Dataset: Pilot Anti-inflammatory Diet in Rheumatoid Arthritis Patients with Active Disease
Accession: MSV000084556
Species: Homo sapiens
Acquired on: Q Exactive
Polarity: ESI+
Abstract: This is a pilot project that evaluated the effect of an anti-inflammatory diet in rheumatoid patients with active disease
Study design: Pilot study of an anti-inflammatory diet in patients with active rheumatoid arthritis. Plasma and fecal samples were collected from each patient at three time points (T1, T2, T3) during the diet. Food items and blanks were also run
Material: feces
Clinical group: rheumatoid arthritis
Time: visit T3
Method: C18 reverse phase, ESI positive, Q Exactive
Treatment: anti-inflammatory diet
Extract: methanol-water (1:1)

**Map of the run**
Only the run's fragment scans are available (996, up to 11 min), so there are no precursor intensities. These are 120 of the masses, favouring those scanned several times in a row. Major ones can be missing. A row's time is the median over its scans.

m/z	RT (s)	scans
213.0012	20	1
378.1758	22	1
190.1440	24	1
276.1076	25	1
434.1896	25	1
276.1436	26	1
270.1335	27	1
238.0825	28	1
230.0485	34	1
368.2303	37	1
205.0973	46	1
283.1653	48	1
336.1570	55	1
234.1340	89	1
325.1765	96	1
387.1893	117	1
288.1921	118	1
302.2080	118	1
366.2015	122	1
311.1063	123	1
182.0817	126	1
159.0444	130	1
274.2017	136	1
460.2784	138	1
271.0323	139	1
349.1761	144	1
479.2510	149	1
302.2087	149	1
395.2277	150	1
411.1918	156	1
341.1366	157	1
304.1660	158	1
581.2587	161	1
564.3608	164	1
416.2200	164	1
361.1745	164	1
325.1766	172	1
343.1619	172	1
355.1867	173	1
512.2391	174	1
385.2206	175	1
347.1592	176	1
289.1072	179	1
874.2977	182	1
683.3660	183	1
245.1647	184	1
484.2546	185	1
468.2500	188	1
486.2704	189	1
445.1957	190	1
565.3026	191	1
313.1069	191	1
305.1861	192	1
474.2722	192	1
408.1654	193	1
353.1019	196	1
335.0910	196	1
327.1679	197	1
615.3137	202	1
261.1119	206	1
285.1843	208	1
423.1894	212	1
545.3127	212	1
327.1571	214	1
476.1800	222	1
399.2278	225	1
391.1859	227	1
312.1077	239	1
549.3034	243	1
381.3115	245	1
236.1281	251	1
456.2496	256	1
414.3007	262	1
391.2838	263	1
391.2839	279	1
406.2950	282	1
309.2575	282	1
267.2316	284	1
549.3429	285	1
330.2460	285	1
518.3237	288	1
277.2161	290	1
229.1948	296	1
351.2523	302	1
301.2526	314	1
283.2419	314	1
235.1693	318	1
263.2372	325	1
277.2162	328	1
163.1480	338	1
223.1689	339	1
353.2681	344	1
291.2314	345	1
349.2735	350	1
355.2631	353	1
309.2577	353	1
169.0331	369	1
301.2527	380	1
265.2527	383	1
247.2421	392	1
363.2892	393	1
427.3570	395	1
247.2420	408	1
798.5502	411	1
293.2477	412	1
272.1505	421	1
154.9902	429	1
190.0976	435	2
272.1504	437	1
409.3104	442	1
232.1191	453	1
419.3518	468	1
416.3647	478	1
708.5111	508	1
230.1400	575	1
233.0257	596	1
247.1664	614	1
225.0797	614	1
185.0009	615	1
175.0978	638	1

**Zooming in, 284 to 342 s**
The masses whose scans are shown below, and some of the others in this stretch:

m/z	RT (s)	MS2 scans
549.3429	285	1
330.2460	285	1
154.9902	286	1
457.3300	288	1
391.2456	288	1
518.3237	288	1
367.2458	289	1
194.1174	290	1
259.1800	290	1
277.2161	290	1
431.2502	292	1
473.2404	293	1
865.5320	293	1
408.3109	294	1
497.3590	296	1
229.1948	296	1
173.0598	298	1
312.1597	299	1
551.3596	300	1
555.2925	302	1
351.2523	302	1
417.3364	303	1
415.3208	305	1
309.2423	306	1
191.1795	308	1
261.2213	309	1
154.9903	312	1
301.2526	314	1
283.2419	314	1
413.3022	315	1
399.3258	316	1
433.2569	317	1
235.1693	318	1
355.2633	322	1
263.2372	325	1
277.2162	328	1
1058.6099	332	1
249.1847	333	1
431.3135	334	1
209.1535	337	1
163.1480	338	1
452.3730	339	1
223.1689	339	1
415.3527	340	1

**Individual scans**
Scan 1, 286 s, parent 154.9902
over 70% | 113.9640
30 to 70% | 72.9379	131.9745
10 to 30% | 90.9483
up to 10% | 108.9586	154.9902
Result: Reads as inorganic or metal-containing ion.

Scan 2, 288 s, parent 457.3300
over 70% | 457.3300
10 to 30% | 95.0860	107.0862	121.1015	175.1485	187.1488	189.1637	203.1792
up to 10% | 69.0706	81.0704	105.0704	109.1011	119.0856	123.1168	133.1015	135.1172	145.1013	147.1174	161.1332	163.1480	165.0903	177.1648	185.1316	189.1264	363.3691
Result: Likely formula C29H44O4 ([M+H]+, ion C29H45O4+).
Peak formulas, by exact mass: m/z 69.0706 C5H9+ | m/z 81.0704 C6H9+ | m/z 95.0860 C7H11+ | m/z 105.0704 C8H9+ | m/z 107.0862 C8H11+ | m/z 109.1011 C8H13+ | m/z 119.0856 C9H11+ | m/z 121.1015 C9H13+ | m/z 123.1168 C9H15+ | m/z 133.1015 C10H13+ | m/z 135.1172 C10H15+ | m/z 145.1013 C11H13+ | m/z 147.1174 C11H15+ | m/z 161.1332 C12H17+ | m/z 163.1480 C12H19+ | m/z 175.1485 C13H19+ | m/z 177.1648 C13H21+ | m/z 187.1488 C14H19+ | m/z 189.1637 C14H21+ | m/z 203.1792 C15H23+ | m/z 457.3300 C29H45O4+ precursor

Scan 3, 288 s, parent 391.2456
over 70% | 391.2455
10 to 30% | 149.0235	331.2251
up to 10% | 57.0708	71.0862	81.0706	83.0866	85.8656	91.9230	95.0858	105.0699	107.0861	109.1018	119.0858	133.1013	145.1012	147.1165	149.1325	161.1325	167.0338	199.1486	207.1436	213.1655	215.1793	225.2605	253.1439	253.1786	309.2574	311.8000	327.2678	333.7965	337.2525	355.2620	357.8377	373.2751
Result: Likely formula C21H36O5 ([M+Na]+, ion C21H36NaO5+).
Peak formulas, by exact mass: m/z 57.0708 C4H9+ | m/z 71.0862 C5H11+ | m/z 81.0706 C6H9+ | m/z 83.0866 C6H11+ | m/z 95.0858 C7H11+ | m/z 105.0699 C8H9+ | m/z 107.0861 C8H11+ | m/z 109.1018 C8H13+ | m/z 119.0858 C9H11+ | m/z 133.1013 C10H13+ | m/z 145.1012 C11H13+ | m/z 147.1165 C11H15+ | m/z 149.0235 C8H5O3+ | m/z 149.1325 C11H17+ | m/z 161.1325 C12H17+ | m/z 167.0338 C8H7O4+ | m/z 199.1486 C15H19+ | m/z 215.1793 C16H23+ | m/z 253.1439 C14H21O4+ | m/z 253.1786 C13H26NaO3+ | m/z 331.2251 C19H32NaO3+ | m/z 391.2455 C21H36NaO5+ precursor

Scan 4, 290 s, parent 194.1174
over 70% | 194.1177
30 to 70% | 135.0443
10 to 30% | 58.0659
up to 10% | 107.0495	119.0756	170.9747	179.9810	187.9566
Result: [M]+ of C11H16NO2; best candidate, uncertain: (4-carboxyphenyl)methyl-trimethylazanium, C[N+](C)(C)Cc1ccc(C(=O)O)cc1.
Structure candidates for C11H16NO2 [M]+, most likely first: (4-carboxyphenyl)methyl-trimethylazanium, C[N+](C)(C)Cc1ccc(C(=O)O)cc1, p=0.58 | (3-carboxyphenyl)methyl-trimethylazanium, C[N+](C)(C)Cc1cccc(C(=O)O)c1, p=0.06 | not listed, p=0.36
Peak formulas, by exact mass: m/z 58.0659 C3H8N+ | m/z 107.0495 C7H7O+ | m/z 135.0443 C8H7O2+ | m/z 194.1177 C11H16NO2+ precursor

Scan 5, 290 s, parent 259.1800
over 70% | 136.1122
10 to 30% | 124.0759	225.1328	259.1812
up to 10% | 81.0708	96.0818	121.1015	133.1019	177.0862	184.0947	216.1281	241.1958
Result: Best ion formula, uncertain: C16H23N2O+.
Peak formulas, by exact mass: m/z 124.0759 C7H10NO+ | m/z 136.1122 C9H14N+ | m/z 259.1812 C16H23N2O+ precursor

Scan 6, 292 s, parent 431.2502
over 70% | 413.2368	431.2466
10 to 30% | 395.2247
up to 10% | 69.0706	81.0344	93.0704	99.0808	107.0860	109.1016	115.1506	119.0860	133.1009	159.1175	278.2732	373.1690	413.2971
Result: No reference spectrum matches. Formula: undetermined. Small ions: 159.1175 C12H15+, 133.1009 C10H13+, 119.0860 C9H11+, 109.1016 C8H13+, 107.0860 C8H11+, 99.0808 C6H11O+, 93.0704 C7H9+, 81.0344 C5H5O+, 69.0706 C5H9+.

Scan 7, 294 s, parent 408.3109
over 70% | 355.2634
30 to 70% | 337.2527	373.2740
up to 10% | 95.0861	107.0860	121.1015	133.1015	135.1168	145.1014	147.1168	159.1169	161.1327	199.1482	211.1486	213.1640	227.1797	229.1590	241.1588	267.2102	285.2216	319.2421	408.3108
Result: Likely formula C24H38O4 ([M+NH4]+, ion C24H42NO4+). Likely class: Steroids and steroid derivatives.
Structure candidates for C24H38O4 [M+NH4]+, most likely first: 12alpha-hydroxy-3-oxo-5beta-cholan-24-oate, CC(CCC(=O)O)C1CCC2C3CCC4CC(=O)CCC4(C)C3CC(O)C12C, p=0.28 | 7alpha-hydroxy-3-oxo-5beta-cholan-24-oate, CC(CCC(=O)O)C1CCC2C3C(O)CC4CC(=O)CCC4(C)C3CCC12C, p=0.21 | CC(CCC(=O)O)C1CCC2C3CC(=O)C4CC(O)CCC4(C)C3CCC12C, p=0.03 | not listed, p=0.48
Peak formulas, by exact mass: m/z 159.1169 C12H15+ | m/z 213.1640 C16H21+ | m/z 319.2421 C24H31+ | m/z 337.2527 C24H33O+ | m/z 355.2634 C24H35O2+ | m/z 373.2740 C24H37O3+ | m/z 408.3108 C24H42NO4+ precursor

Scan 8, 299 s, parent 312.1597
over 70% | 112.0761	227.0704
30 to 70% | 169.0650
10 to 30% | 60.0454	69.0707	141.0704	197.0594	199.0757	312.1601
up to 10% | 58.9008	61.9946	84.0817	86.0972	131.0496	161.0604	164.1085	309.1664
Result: Likely Piperettine, O=C(C=CC=CC=Cc1ccc2c(c1)OCO2)N1CCCCC1 (C19H21NO3, [M+H]+). Likely class: Benzodioxoles.
Structure candidates for C19H21NO3 [M+H]+, most likely first: Piperettine, O=C(C=CC=CC=Cc1ccc2c(c1)OCO2)N1CCCCC1, p=0.71 | not listed, p=0.29
Peak formulas, by exact mass: m/z 60.0454 C2H6NO+ | m/z 69.0707 C5H9+ | m/z 84.0817 C5H10N+ tetrahydropyridinium (piperidine type) | m/z 86.0972 C5H12N+ | m/z 112.0761 C6H10NO+ | m/z 131.0496 C9H7O+ | m/z 141.0704 C11H9+ | m/z 161.0604 C10H9O2+ | m/z 169.0650 C12H9O+ | m/z 197.0594 C13H9O2+ | m/z 199.0757 C13H11O2+ | m/z 227.0704 C14H11O3+ | m/z 312.1601 C19H22NO3+ precursor

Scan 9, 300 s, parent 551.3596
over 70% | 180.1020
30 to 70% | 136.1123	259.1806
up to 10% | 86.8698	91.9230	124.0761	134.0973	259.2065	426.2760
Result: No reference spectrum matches. Tentative formulas, best first: C32H47N4O4+ 0.14. Small ions: 136.1123 C9H14N+, 124.0761 C7H10NO+.

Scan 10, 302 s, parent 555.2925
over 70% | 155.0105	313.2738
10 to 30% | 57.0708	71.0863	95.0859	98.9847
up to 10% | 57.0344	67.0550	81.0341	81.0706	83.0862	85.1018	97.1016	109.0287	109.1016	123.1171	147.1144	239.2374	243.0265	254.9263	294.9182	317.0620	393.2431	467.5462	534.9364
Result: Probably LPI 16:0, C25H49O12P, as [M+H-H2O]+.
Peak formulas, by exact mass: m/z 57.0708 C4H9+ | m/z 67.0550 C5H7+ | m/z 71.0863 C5H11+ | m/z 81.0341 C5H5O+ | m/z 81.0706 C6H9+ | m/z 83.0862 C6H11+ | m/z 85.1018 C6H13+ | m/z 95.0859 C7H11+ | m/z 97.1016 C7H13+ | m/z 98.9847 H4O4P+ | m/z 109.0287 C6H5O2+ | m/z 109.1016 C8H13+ | m/z 123.1171 C9H15+ | m/z 155.0105 C3H8O5P+ | m/z 239.2374 C16H31O+ | m/z 313.2738 C19H37O3+

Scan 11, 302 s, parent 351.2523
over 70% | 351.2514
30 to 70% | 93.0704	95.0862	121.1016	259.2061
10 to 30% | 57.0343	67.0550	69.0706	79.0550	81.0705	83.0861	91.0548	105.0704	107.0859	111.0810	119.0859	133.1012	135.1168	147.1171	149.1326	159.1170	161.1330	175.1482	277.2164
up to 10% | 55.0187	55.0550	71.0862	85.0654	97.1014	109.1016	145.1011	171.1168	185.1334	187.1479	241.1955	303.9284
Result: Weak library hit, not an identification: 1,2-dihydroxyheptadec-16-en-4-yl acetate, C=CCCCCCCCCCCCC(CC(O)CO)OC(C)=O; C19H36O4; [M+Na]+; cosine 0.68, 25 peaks. Tentative formulas, best first: C21H35O4+ 0.86. If right, neutral C21H34O4, [M+H]+. Under C21H35O4+: fragments: 277.2164 C18H29O2+, 259.2061 C18H27O+, 241.1955 C18H25+, 187.1479 C14H19+, 185.1334 C14H17+, 175.1482 C13H19+, 171.1168 C13H15+, 161.1330 C12H17+, 159.1170 C12H15+, 149.1326 C11H17+, 147.1171 C11H15+, 145.1011 C11H13+, 135.1168 C10H15+, 133.1012 C10H13+, 121.1016 C9H13+, 119.0859 C9H11+, 111.0810 C7H11O+, 109.1016 C8H13+, 107.0859 C8H11+, 105.0704 C8H9+, 97.1014 C7H13+, 95.0862 C7H11+, 93.0704 C7H9+, 91.0548 C7H7+, 85.0654 C5H9O+, 83.0861 C6H11+, 81.0705 C6H9+, 79.0550 C6H7+, 71.0862 C5H11+, 69.0706 C5H9+, 67.0550 C5H7+, 57.0343 C3H5O+, 55.0550 C4H7+, 55.0187 C3H3O+.

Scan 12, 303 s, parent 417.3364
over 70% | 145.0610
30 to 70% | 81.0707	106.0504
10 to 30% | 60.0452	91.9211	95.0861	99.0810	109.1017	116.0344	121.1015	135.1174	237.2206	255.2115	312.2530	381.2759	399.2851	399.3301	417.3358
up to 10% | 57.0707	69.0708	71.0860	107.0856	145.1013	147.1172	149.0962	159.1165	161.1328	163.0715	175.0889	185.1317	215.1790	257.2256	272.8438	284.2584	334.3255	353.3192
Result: Best ion formula, uncertain: C27H45O3+. This scan alone may not settle the call. Some main peaks are unassigned, so the spectrum may be mixed.

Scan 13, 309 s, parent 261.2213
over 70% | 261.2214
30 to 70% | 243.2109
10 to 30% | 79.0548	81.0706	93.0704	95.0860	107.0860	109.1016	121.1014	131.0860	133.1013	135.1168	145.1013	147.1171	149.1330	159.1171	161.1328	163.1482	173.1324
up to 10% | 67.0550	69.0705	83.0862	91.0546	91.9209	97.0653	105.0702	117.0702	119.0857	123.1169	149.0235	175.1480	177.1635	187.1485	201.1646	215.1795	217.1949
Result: Tentatively the lipid FA 18:3 (C18H30O2, [M+H-H2O]+).
Peak formulas, by exact mass: m/z 67.0550 C5H7+ | m/z 69.0705 C5H9+ | m/z 79.0548 C6H7+ | m/z 81.0706 C6H9+ | m/z 83.0862 C6H11+ | m/z 91.0546 C7H7+ | m/z 93.0704 C7H9+ | m/z 95.0860 C7H11+ | m/z 97.0653 C6H9O+ | m/z 105.0702 C8H9+ | m/z 107.0860 C8H11+ | m/z 109.1016 C8H13+ | m/z 117.0702 C9H9+ | m/z 119.0857 C9H11+ | m/z 121.1014 C9H13+ | m/z 123.1169 C9H15+ | m/z 131.0860 C10H11+ | m/z 133.1013 C10H13+ | m/z 135.1168 C10H15+ | m/z 145.1013 C11H13+ | m/z 147.1171 C11H15+ | m/z 149.1330 C11H17+ | m/z 159.1171 C12H15+ | m/z 161.1328 C12H17+ | m/z 163.1482 C12H19+ | m/z 173.1324 C13H17+ | m/z 175.1480 C13H19+ | m/z 177.1635 C13H21+ | m/z 187.1485 C14H19+ | m/z 201.1646 C15H21+ | m/z 215.1795 C16H23+ | m/z 217.1949 C16H25+ | m/z 243.2109 C18H27+ | m/z 261.2214 C18H29O+ precursor

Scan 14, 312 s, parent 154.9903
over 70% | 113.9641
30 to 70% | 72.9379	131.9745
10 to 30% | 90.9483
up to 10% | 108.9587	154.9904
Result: Reads as inorganic or metal-containing ion.

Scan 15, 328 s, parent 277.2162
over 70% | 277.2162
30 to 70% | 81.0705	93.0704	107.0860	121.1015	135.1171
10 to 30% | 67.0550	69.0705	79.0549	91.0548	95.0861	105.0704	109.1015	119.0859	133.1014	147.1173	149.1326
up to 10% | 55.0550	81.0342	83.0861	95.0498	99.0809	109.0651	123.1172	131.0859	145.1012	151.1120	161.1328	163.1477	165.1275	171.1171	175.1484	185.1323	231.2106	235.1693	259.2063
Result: Composition C18H29O2+; not identified further. May be an in-source fragment.
Peak formulas, by exact mass: m/z 55.0550 C4H7+ | m/z 67.0550 C5H7+ | m/z 69.0705 C5H9+ | m/z 79.0549 C6H7+ | m/z 81.0342 C5H5O+ | m/z 81.0705 C6H9+ | m/z 83.0861 C6H11+ | m/z 91.0548 C7H7+ | m/z 93.0704 C7H9+ | m/z 95.0498 C6H7O+ | m/z 95.0861 C7H11+ | m/z 99.0809 C6H11O+ | m/z 105.0704 C8H9+ | m/z 107.0860 C8H11+ | m/z 109.0651 C7H9O+ | m/z 109.1015 C8H13+ | m/z 119.0859 C9H11+ | m/z 121.1015 C9H13+ | m/z 123.1172 C9H15+ | m/z 131.0859 C10H11+ | m/z 133.1014 C10H13+ | m/z 135.1171 C10H15+ | m/z 145.1012 C11H13+ | m/z 147.1173 C11H15+ | m/z 149.1326 C11H17+ | m/z 151.1120 C10H15O+ | m/z 161.1328 C12H17+ | m/z 163.1477 C12H19+ | m/z 165.1275 C11H17O+ | m/z 175.1484 C13H19+ | m/z 231.2106 C17H27+ | m/z 235.1693 C15H23O2+ | m/z 259.2063 C18H27O+ | m/z 277.2162 C18H29O2+ precursor

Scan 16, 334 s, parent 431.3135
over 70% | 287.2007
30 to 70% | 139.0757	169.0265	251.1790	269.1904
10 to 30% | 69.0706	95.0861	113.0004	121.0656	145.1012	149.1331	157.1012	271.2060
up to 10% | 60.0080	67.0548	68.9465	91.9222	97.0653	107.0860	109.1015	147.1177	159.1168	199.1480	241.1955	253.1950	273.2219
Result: [M+H]+ of C27H42O4; probably Ruscogenin, CC1CCC2(OC1)OC1CC3C4CC=C5CC(O)CC(O)C5(C)C4CCC3(C)C1C2C or a near isomer.
Structure candidates for C27H42O4 [M+H]+, most likely first: Ruscogenin, CC1CCC2(OC1)OC1CC3C4CC=C5CC(O)CC(O)C5(C)C4CCC3(C)C1C2C, p=0.42 | Yuccagenin, CC1CCC2(OC1)OC1CC3C4CC=C5CC(O)C(O)CC5(C)C4CCC3(C)C1C2C, p=0.12 | not listed, p=0.46
Peak formulas, by exact mass: m/z 67.0548 C5H7+ | m/z 69.0706 C5H9+ | m/z 95.0861 C7H11+ | m/z 97.0653 C6H9O+ | m/z 107.0860 C8H11+ | m/z 109.1015 C8H13+ | m/z 121.0656 C8H9O+ | m/z 139.0757 C8H11O2+ | m/z 145.1012 C11H13+ | m/z 147.1177 C11H15+ | m/z 149.1331 C11H17+ | m/z 157.1012 C12H13+ | m/z 159.1168 C12H15+ | m/z 199.1480 C15H19+ | m/z 241.1955 C18H25+ | m/z 253.1950 C19H25+ | m/z 269.1904 C19H25O+ | m/z 271.2060 C19H27O+ | m/z 273.2219 C19H29O+ | m/z 287.2007 C19H27O2+

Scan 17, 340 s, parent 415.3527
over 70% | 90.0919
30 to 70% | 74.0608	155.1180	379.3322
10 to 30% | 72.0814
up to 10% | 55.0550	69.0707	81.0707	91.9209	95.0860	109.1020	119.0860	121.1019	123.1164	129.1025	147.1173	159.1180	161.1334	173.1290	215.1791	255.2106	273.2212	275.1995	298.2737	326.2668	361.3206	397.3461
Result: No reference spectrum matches. Tentative formulas, best first: C23H47N2O4+ 0.68. If right, neutral C23H46N2O4, [M+H]+. Under C23H47N2O4+: fragments: 379.3322 C23H43N2O2+, 361.3206 C23H41N2O+, 298.2737 C18H36NO2+, 173.1290 C8H17N2O2+, 161.1334 C12H17+, 155.1180 C8H15N2O+, 119.0860 C9H11+, 95.0860 C7H11+, 90.0919 C4H12NO+, 74.0608 C3H8NO+, 72.0814 C4H10N+, 55.0550 C4H7+. Losses from the precursor: 2 H2O to 379.3322.

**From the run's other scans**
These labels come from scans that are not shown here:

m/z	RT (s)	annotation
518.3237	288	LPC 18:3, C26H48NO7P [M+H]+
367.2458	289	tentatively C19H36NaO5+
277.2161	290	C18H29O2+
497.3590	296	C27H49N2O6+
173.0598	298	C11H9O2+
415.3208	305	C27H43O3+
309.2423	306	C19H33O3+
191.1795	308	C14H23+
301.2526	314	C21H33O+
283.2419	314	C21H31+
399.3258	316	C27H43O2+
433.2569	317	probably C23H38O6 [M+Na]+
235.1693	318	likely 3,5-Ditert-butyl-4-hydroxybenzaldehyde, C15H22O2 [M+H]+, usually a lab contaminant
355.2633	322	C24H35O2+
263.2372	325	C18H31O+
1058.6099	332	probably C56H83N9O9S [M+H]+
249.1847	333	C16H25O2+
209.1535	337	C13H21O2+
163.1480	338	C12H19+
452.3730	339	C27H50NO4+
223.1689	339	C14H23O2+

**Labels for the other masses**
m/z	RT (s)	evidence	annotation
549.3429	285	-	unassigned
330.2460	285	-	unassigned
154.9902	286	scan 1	probably an inorganic or metal-containing ion
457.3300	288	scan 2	probably C29H44O4 [M+H]+
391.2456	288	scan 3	probably C21H36O5 [M+Na]+
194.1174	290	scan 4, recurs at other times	tentatively (4-carboxyphenyl)methyl-trimethylazanium, C11H16NO2 [M]+, usually a lab contaminant (perhaps background, or a peak's tail)
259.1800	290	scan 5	tentatively C16H23N2O+
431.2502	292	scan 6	unassigned
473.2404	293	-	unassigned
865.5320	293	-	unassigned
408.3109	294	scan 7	probably C24H38O4 [M+NH4]+
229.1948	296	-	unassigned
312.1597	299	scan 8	likely Piperettine, C19H21NO3 [M+H]+
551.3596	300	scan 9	unassigned
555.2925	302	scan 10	likely LPI 16:0, C25H49O12P [M+H-H2O]+
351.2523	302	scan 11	unassigned
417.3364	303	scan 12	tentatively C27H45O3+ (the spectrum may be mixed)
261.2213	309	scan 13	tentatively FA 18:3, C18H30O2 [M+H-H2O]+
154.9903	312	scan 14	probably an inorganic or metal-containing ion
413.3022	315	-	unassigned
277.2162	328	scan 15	C18H29O2+
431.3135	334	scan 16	likely Ruscogenin or an isomer, C27H42O4 [M+H]+
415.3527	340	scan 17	unassigned